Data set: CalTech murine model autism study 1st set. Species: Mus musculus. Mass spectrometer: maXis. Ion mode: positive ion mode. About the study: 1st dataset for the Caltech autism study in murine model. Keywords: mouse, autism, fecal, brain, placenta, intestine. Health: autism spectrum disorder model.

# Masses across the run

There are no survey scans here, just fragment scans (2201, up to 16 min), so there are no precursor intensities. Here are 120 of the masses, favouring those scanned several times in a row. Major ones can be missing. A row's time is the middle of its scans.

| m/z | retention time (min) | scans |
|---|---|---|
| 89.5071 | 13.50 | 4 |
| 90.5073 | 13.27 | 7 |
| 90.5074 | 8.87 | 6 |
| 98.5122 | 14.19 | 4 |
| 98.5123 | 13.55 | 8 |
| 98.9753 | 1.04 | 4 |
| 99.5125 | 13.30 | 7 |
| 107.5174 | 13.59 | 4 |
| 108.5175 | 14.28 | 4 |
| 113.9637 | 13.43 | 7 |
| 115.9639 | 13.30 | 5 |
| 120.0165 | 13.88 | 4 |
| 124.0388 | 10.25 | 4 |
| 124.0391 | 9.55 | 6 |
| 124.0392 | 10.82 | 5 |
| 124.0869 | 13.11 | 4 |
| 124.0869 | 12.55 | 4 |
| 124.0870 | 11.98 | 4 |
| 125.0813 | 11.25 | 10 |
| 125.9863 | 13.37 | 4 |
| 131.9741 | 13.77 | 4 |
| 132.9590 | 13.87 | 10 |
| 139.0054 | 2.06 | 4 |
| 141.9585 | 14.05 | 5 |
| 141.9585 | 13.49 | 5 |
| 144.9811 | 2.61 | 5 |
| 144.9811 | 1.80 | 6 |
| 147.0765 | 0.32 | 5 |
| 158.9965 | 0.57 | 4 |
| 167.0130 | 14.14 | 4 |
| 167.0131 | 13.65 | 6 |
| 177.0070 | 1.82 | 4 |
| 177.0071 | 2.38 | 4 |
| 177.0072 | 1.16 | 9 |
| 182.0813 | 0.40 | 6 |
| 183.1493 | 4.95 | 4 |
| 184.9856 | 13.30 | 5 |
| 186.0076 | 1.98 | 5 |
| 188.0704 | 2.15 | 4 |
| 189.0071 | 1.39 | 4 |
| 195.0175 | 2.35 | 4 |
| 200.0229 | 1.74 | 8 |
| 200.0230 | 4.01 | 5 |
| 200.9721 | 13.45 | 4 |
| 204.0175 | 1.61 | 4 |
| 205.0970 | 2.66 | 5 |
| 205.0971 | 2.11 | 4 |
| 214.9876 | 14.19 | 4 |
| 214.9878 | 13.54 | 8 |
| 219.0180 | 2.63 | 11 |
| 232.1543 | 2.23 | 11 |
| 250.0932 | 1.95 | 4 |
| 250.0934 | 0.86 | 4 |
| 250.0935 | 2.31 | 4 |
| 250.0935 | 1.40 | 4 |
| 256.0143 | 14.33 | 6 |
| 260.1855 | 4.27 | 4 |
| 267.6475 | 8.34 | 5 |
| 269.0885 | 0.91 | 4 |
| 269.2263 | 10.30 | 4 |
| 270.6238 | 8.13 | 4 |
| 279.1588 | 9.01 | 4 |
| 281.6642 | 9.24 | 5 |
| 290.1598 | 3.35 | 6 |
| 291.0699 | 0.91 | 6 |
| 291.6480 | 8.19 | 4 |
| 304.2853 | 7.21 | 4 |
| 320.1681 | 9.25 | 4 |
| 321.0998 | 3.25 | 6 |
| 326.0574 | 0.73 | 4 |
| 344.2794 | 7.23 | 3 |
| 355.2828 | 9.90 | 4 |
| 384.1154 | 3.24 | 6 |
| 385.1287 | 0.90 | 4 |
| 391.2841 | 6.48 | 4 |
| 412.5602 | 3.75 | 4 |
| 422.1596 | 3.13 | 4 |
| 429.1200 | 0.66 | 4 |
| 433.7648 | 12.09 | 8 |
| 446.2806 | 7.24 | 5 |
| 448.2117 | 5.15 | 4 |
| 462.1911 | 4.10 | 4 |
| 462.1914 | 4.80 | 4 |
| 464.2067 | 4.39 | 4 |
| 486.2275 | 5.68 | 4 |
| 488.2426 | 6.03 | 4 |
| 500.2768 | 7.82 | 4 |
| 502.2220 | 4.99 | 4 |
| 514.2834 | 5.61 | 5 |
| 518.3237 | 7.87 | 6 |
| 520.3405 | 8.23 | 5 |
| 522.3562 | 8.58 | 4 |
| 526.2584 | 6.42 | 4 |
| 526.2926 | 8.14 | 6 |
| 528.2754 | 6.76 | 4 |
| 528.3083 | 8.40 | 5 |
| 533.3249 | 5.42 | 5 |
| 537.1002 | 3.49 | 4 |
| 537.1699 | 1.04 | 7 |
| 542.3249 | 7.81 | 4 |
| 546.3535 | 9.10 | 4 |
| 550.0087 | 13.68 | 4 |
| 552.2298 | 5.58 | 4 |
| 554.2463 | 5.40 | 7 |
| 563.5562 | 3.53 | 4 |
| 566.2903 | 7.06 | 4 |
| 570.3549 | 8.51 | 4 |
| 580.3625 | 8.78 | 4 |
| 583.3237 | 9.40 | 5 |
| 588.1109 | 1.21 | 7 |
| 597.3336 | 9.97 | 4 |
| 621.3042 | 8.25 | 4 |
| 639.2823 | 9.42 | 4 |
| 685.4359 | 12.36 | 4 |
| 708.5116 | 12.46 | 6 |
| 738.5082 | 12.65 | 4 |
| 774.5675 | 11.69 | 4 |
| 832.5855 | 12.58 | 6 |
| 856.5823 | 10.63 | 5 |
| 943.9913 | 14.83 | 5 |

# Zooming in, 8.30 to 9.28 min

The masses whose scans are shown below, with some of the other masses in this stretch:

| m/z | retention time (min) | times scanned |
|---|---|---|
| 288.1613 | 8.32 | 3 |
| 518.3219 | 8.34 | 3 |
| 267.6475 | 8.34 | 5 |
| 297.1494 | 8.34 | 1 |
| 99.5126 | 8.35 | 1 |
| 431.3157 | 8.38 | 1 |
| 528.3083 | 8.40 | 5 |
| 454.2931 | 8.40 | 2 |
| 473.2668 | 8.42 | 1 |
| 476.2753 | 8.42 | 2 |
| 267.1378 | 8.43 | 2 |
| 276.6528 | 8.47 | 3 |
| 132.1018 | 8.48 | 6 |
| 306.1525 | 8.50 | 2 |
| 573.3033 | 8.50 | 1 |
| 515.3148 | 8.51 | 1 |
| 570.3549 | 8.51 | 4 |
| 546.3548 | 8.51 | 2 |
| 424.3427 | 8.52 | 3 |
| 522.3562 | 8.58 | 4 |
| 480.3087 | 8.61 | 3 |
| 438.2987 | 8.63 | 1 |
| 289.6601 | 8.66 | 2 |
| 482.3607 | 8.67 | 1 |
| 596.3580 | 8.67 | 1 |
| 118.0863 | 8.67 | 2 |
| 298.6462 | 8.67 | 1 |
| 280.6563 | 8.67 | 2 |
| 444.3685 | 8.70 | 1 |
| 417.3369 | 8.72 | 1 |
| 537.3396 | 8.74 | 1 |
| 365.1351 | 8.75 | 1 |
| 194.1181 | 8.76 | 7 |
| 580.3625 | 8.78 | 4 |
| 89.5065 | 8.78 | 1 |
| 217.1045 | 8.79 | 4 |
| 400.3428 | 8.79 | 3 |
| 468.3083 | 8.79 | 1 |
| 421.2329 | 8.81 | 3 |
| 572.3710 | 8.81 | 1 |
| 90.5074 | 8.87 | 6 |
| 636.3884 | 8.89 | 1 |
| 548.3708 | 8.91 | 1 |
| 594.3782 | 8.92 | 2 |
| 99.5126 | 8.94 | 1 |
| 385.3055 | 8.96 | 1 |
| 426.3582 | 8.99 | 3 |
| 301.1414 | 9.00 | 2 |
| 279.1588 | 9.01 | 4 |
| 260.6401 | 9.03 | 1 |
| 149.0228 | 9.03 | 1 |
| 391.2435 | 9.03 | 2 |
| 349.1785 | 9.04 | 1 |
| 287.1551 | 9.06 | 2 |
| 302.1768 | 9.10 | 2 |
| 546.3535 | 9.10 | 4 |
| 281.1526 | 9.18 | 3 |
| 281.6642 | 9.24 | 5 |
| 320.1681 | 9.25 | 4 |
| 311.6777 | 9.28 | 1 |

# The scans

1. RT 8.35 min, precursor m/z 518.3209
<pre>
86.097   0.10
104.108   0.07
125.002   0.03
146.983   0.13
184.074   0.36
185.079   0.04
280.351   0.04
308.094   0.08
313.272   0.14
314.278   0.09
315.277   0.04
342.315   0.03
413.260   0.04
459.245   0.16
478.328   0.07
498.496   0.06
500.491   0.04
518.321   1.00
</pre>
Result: Composition C24H50NNaO7P+; not identified further. Confidence 1.00.
Annotated peaks: 86.097: C5H12N+ | 104.108: C5H14NO+ | 146.983: C4H4O4P+ | 313.272: C19H37O3+ | 459.245: C21H41NaO7P+ (C3H9N lost) | 518.321: C24H50NNaO7P+ precursor

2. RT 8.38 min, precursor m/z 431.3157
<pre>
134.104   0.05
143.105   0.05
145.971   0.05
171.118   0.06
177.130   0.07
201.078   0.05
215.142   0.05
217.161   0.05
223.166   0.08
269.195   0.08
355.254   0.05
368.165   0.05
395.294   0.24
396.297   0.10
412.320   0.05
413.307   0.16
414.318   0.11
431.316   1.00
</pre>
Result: Composition C27H43O4+; not identified further.

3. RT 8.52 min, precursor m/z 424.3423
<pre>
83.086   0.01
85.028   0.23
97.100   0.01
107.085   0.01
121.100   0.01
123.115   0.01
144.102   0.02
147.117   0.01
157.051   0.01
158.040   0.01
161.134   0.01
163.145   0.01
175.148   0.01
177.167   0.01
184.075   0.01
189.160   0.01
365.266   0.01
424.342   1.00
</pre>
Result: CAR 18:2, C25H45NO4, [M+H]+; acylcarnitine by its class-specific fragments.
Annotated peaks: 85.028: C4H5O2+ | 123.115: C9H15+ | 144.102: C7H14NO2+ | 424.342: C25H46NO4+ precursor

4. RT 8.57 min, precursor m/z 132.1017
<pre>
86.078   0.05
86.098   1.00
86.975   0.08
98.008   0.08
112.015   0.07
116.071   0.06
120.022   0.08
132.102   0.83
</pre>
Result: Composition C6H14NO2+; not identified further. This scan alone may not settle the call.

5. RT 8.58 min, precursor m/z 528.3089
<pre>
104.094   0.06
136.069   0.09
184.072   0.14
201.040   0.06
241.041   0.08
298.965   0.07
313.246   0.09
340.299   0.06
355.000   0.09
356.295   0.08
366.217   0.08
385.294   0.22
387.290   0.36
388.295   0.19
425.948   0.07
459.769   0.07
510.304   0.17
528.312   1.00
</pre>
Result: Precursor loses C2H8NO4P to 387.290.

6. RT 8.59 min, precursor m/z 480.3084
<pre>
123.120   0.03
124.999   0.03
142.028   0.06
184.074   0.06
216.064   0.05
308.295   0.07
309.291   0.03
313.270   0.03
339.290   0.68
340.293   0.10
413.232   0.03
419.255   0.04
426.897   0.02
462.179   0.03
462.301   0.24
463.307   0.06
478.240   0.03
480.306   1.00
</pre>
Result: Composition C23H47NO7P+; not identified further. Confidence 1.00.
Annotated peaks: 124.999: C2H6O4P+ | 308.295: C20H38NO+ | 339.290: C21H39O3+ | 419.255: C21H40O6P+ (C2H7NO lost) | 480.306: C23H47NO7P+ precursor

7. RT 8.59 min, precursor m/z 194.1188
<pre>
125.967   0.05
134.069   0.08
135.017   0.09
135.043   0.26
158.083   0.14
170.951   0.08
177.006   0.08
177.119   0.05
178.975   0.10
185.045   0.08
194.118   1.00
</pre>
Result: Composition C11H16NO2+; not identified further. This scan alone may not settle the call.

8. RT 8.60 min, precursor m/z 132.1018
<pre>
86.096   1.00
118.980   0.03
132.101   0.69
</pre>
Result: Likely formula C6H13NO2 ([M+H]+, ion C6H14NO2+). This scan alone may not settle the call. Confidence 0.79.
Structure candidates for C6H13NO2 [M+H]+, most likely first: Leucine, CC(C)CC(N)C(=O)O, p=43% | Isoleucine, CCC(C)C(N)C(=O)O, p=6% | none of these, p=51%
Annotated peaks: 86.096: C5H12N+ (CH2O2 lost) | 132.101: C6H14NO2+ precursor

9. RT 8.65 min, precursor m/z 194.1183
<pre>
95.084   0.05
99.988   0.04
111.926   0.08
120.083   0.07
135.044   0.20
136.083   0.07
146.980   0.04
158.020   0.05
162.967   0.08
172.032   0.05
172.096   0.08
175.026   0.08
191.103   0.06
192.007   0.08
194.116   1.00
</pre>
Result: Composition C11H16NO2+; not identified further. This scan alone may not settle the call.

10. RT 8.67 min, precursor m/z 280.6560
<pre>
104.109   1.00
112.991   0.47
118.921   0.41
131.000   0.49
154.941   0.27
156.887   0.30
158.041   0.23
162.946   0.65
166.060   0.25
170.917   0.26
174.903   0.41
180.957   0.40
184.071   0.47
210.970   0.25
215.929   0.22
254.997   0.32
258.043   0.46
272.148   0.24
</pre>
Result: Likely inorganic or metal-containing ion. This scan alone may not settle the call. Confidence 0.71.

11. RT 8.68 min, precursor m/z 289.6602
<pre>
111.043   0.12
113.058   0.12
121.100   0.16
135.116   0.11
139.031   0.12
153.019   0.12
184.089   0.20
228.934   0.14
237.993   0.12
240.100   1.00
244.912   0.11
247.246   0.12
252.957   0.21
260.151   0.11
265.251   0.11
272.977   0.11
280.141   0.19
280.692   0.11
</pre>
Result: Not annotated.

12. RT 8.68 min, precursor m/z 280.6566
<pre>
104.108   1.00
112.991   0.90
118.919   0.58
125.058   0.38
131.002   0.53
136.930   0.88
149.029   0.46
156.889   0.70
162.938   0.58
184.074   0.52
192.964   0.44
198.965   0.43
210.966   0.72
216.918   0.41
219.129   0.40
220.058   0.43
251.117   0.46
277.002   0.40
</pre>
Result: Likely inorganic or metal-containing ion. This scan alone may not settle the call. Confidence 0.51.

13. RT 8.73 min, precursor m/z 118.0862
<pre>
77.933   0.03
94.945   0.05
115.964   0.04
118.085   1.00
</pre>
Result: Composition C5H12NO2+; not identified further.

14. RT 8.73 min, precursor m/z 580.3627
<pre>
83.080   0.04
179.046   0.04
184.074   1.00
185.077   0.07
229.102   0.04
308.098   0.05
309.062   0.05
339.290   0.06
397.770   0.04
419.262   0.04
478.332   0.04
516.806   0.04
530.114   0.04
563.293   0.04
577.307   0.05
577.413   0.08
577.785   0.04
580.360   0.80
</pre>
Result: Ion formula probably C28H55NO9P+. This scan alone may not settle the call. Confidence 0.77.
Annotated peaks: 179.046: C6H12O4P+ | 339.290: C21H39O3+ | 580.360: C28H55NO9P+ precursor

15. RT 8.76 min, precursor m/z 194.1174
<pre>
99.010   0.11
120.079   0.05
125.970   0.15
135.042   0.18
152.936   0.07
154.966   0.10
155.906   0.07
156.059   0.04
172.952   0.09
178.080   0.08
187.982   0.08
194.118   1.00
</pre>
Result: Ion formula probably C11H16NO2+.

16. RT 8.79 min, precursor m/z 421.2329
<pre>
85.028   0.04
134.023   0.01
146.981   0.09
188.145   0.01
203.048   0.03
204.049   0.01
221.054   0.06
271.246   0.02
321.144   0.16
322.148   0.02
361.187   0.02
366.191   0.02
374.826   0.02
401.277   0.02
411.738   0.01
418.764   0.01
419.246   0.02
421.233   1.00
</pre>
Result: [M+Na]+ of C18H39O7P; best candidate, uncertain: Tri(butoxyethyl)phosphate, CCCCOCCOP(=O)(OCCOCCCC)OCCOCCCC. Confidence 0.58.
Structure candidates for C18H39O7P [M+Na]+, most likely first: Tri(butoxyethyl)phosphate, CCCCOCCOP(=O)(OCCOCCCC)OCCOCCCC, p=71% | none of these, p=29%
Annotated peaks: 85.028: C4H5O2+ | 146.981: C2H5NaO4P+ | 221.054: C6H15NaO5P+ | 321.144: C12H27NaO6P+ | 421.233: C18H39NaO7P+ precursor

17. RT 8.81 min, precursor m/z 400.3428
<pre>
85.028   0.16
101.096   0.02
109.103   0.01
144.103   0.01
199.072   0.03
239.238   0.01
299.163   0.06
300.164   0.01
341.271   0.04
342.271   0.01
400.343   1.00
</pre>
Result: Composition C23H46NO4+; not identified further. This scan alone may not settle the call. Confidence 0.97.
Annotated peaks: 85.028: C4H5O2+ | 101.096: C6H13O+ | 400.343: C23H46NO4+ precursor

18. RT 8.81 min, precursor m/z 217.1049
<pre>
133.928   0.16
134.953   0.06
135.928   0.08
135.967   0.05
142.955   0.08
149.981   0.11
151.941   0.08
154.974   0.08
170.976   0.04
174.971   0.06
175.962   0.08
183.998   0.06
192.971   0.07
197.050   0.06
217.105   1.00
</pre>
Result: Likely inorganic or metal-containing ion. This scan alone may not settle the call. Confidence 0.71.

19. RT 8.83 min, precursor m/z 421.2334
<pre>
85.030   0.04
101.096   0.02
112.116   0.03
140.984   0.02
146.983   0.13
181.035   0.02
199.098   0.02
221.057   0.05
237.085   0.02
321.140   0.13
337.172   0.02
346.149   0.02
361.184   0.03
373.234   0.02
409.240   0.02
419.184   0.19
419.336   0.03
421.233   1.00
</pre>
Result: Ion formula probably C18H39NaO7P+.

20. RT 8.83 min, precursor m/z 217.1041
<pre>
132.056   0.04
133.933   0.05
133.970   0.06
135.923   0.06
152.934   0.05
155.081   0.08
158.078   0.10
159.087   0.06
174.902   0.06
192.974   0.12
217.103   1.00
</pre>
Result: Likely inorganic or metal-containing ion. This scan alone may not settle the call. Confidence 0.72.

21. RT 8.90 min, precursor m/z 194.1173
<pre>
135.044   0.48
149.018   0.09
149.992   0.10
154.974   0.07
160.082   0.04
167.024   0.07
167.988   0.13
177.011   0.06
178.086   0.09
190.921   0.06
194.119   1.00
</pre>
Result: Precursor loses C3H9N to 135.044. Tentative formulas, best first: C11H16NO2+, score 0.17.

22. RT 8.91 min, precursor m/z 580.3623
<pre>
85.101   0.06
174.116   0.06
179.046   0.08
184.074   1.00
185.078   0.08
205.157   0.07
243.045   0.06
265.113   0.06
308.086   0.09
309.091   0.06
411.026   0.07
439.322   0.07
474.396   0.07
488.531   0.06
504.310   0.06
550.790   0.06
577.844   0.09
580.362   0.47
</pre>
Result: Likely formula C28H54NO9P ([M+H]+, ion C28H55NO9P+). This scan alone may not settle the call. Confidence 0.72.
Annotated peaks: 85.101: C6H13+ | 179.046: C6H12O4P+ | 205.157: C14H21O+ | 308.086: C11H19NO7P+ | 504.310: C25H47NO7P+ (C3H8O2 lost) | 580.362: C28H55NO9P+ precursor

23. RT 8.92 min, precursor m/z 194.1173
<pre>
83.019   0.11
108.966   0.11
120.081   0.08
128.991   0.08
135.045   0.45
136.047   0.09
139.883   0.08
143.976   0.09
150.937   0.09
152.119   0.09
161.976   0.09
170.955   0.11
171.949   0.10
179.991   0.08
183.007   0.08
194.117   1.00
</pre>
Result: Likely formula C11H15NO2 ([M+H]+, ion C11H16NO2+).

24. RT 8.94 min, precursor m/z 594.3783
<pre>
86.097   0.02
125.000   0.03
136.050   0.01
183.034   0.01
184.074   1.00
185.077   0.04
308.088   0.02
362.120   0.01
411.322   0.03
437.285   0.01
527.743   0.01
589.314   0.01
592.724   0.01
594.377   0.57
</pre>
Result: Tentatively the lipid PC 21:1;O (C29H56NO9P, [M+H]+). Confidence 0.54.

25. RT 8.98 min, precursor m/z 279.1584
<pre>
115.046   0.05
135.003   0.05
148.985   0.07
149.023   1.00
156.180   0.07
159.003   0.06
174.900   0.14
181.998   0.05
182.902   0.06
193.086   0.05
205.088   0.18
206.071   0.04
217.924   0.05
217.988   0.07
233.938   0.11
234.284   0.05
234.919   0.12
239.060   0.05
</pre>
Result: [M+H]+ of C16H22O4; a weak lead is Dibutyl phthalate, CCCCOC(=O)c1ccccc1C(=O)OCCCC or something close to it. Confidence 0.56. Likely class: Benzene and substituted derivatives.
Structure candidates for C16H22O4 [M+H]+, most likely first: Dibutyl phthalate, CCCCOC(=O)c1ccccc1C(=O)OCCCC, p=33% | Butyl isobutyl phthalate, CCCCOC(=O)c1ccccc1C(=O)OCC(C)C, p=13% | Diisobutyl phthalate, CC(C)COC(=O)c1ccccc1C(=O)OCC(C)C, p=4% | none of these, p=50%
Annotated peaks: 149.023: C8H5O3+ | 193.086: C11H13O3+ (C5H10O lost)

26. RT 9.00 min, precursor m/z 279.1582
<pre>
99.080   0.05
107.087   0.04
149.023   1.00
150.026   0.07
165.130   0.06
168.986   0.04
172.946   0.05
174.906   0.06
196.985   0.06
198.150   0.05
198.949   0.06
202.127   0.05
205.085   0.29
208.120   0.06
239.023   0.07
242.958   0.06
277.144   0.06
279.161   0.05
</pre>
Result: [M+H]+ of C16H22O4; a weak lead is Dibutyl phthalate, CCCCOC(=O)c1ccccc1C(=O)OCCCC or something close to it. This scan alone may not settle the call. Confidence 0.52.
Structure candidates for C16H22O4 [M+H]+, most likely first: Dibutyl phthalate, CCCCOC(=O)c1ccccc1C(=O)OCCCC, p=27% | Butyl isobutyl phthalate, CCCCOC(=O)c1ccccc1C(=O)OCC(C)C, p=10% | Diisobutyl phthalate, CC(C)COC(=O)c1ccccc1C(=O)OCC(C)C, p=3% | none of these, p=60%
Annotated peaks: 99.080: C6H11O+ | 149.023: C8H5O3+ | 205.085: C12H13O3+ (C4H10O lost) | 279.161: C16H23O4+ precursor

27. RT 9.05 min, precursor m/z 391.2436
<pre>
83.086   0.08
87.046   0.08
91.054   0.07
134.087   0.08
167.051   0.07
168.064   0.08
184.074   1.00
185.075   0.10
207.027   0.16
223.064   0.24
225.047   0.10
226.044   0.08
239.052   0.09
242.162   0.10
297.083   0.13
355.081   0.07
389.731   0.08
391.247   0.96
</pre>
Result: Tentative formulas, best first: C18H35N2O7+, score 0.08.

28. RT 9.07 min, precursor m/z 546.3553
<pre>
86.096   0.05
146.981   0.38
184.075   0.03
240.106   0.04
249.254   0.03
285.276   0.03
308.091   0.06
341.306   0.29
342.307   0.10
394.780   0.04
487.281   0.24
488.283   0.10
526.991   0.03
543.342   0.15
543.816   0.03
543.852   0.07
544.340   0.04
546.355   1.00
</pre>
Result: Tentatively the lipid LPC 18:0 (C26H54NO7P, [M+Na]+). Confidence 0.60.
Annotated peaks: 86.096: C5H12N+ | 146.981: C2H5NaO4P+ | 184.075: C12H10NO+ | 285.276: C18H37O2+ | 487.281: C23H45NaO7P+ (C3H9N lost) | 546.355: C26H54NNaO7P+ precursor

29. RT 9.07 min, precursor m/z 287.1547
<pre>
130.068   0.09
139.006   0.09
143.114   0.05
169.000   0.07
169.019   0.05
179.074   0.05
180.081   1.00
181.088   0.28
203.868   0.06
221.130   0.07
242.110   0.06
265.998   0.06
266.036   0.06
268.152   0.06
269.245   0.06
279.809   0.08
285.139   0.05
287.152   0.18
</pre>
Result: Tentative formulas, best first: C20H19N2+, score 0.36.

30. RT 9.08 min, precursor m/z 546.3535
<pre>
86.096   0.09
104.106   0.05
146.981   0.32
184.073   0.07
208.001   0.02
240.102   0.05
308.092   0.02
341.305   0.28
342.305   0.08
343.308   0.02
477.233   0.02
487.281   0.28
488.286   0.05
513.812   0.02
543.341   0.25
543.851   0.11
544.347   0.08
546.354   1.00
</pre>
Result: Tentatively the lipid LPC 18:0 (C26H54NO7P, [M+Na]+). Confidence 0.62.
Annotated peaks: 86.096: C5H12N+ | 104.106: C5H14NO+ | 146.981: C2H5NaO4P+ | 341.305: C21H41O3+ | 487.281: C23H45NaO7P+ (C3H9N lost) | 546.354: C26H54NNaO7P+ precursor

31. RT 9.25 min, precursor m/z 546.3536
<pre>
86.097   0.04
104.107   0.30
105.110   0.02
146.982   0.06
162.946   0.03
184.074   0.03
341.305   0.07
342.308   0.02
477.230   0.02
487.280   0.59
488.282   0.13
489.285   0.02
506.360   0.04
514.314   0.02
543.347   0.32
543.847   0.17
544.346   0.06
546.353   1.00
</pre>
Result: Probably LPC 18:0, C26H54NO7P, as [M+Na]+. Confidence 0.86.
Annotated peaks: 86.097: C5H12N+ | 104.107: C5H14NO+ | 146.982: C2H5NaO4P+ | 341.305: C21H41O3+ | 487.280: C23H45NaO7P+ (C3H9N lost) | 546.353: C26H54NNaO7P+ precursor

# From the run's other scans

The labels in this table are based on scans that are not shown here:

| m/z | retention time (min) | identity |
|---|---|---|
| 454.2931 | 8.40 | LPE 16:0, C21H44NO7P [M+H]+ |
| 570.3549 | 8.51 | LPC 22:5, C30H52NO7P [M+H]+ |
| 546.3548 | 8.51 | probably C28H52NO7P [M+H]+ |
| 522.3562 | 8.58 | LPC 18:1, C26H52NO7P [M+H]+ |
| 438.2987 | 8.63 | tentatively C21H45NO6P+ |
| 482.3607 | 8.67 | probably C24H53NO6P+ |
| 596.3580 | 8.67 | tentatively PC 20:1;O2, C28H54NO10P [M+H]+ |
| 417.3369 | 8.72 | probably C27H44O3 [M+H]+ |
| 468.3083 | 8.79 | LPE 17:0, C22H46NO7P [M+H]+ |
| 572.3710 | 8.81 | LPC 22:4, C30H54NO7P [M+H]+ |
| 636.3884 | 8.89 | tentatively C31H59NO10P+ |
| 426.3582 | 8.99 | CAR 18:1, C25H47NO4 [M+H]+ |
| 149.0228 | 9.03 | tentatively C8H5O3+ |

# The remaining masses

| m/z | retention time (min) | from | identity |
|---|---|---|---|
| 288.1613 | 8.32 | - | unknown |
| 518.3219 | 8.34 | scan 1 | C24H50NNaO7P+ |
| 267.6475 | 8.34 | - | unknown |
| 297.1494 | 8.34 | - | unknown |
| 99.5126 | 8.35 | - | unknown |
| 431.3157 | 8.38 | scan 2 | probably C27H43O4+ |
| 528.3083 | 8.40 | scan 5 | unknown |
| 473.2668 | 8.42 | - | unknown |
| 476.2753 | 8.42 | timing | probably [M+Na]+ of the molecule that gives 454.2931 (LPE 16:0) |
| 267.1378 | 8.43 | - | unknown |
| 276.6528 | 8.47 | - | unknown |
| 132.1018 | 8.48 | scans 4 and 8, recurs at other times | probably C6H13NO2 [M+H]+ (perhaps background, or a peak's tail) |
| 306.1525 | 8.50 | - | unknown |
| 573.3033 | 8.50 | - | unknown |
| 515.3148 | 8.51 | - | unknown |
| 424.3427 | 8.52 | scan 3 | CAR 18:2, C25H45NO4 [M+H]+ |
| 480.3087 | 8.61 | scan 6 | C23H47NO7P+ |
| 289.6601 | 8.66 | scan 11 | unknown |
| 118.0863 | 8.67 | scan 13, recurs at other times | probably C5H12NO2+ (perhaps background, or a peak's tail) |
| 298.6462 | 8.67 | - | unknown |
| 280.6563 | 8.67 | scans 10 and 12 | probably an inorganic or metal-containing ion |
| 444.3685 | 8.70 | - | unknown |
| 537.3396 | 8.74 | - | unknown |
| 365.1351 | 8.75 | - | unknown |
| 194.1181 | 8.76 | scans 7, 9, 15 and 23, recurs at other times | probably C11H15NO2 [M+H]+ (perhaps background, or a peak's tail) |
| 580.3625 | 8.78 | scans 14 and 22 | probably C28H54NO9P [M+H]+ |
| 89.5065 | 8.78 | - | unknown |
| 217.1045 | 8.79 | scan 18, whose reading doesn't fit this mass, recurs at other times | unknown (perhaps background, or a peak's tail) |
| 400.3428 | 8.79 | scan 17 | probably C23H46NO4+ |
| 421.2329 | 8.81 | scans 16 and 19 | tentatively Tri(butoxyethyl)phosphate, C18H39O7P [M+Na]+, usually a lab contaminant |
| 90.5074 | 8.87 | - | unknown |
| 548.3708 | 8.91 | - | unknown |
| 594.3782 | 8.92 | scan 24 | tentatively PC 21:1;O, C29H56NO9P [M+H]+ |
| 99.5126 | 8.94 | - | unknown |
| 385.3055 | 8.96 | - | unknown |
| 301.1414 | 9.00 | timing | probably [M+Na]+ of the molecule that gives 279.1588 (tentatively Dibutyl phthalate or an isomer), usually a lab contaminant |
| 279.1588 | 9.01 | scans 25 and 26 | tentatively Dibutyl phthalate or an isomer, C16H22O4 [M+H]+, usually a lab contaminant |
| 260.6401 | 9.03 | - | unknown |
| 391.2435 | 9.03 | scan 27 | unknown |
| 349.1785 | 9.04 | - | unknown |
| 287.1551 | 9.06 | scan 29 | unknown |
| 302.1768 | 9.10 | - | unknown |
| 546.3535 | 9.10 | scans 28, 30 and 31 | likely LPC 18:0, C26H54NO7P [M+Na]+ |
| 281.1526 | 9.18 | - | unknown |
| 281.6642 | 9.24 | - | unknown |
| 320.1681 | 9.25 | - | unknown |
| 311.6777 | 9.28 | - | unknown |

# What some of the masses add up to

- At 8.40 min, 2 masses probably come from one molecule, LPE 16:0 (C21H44NO7P): 454.2931 [M+H]+ and 476.2753 [M+Na]+.
- At 9.01 min, 2 masses probably come from one molecule, tentatively Dibutyl phthalate or an isomer (C16H22O4), usually a lab contaminant: 279.1588 [M+H]+ and 301.1414 [M+Na]+.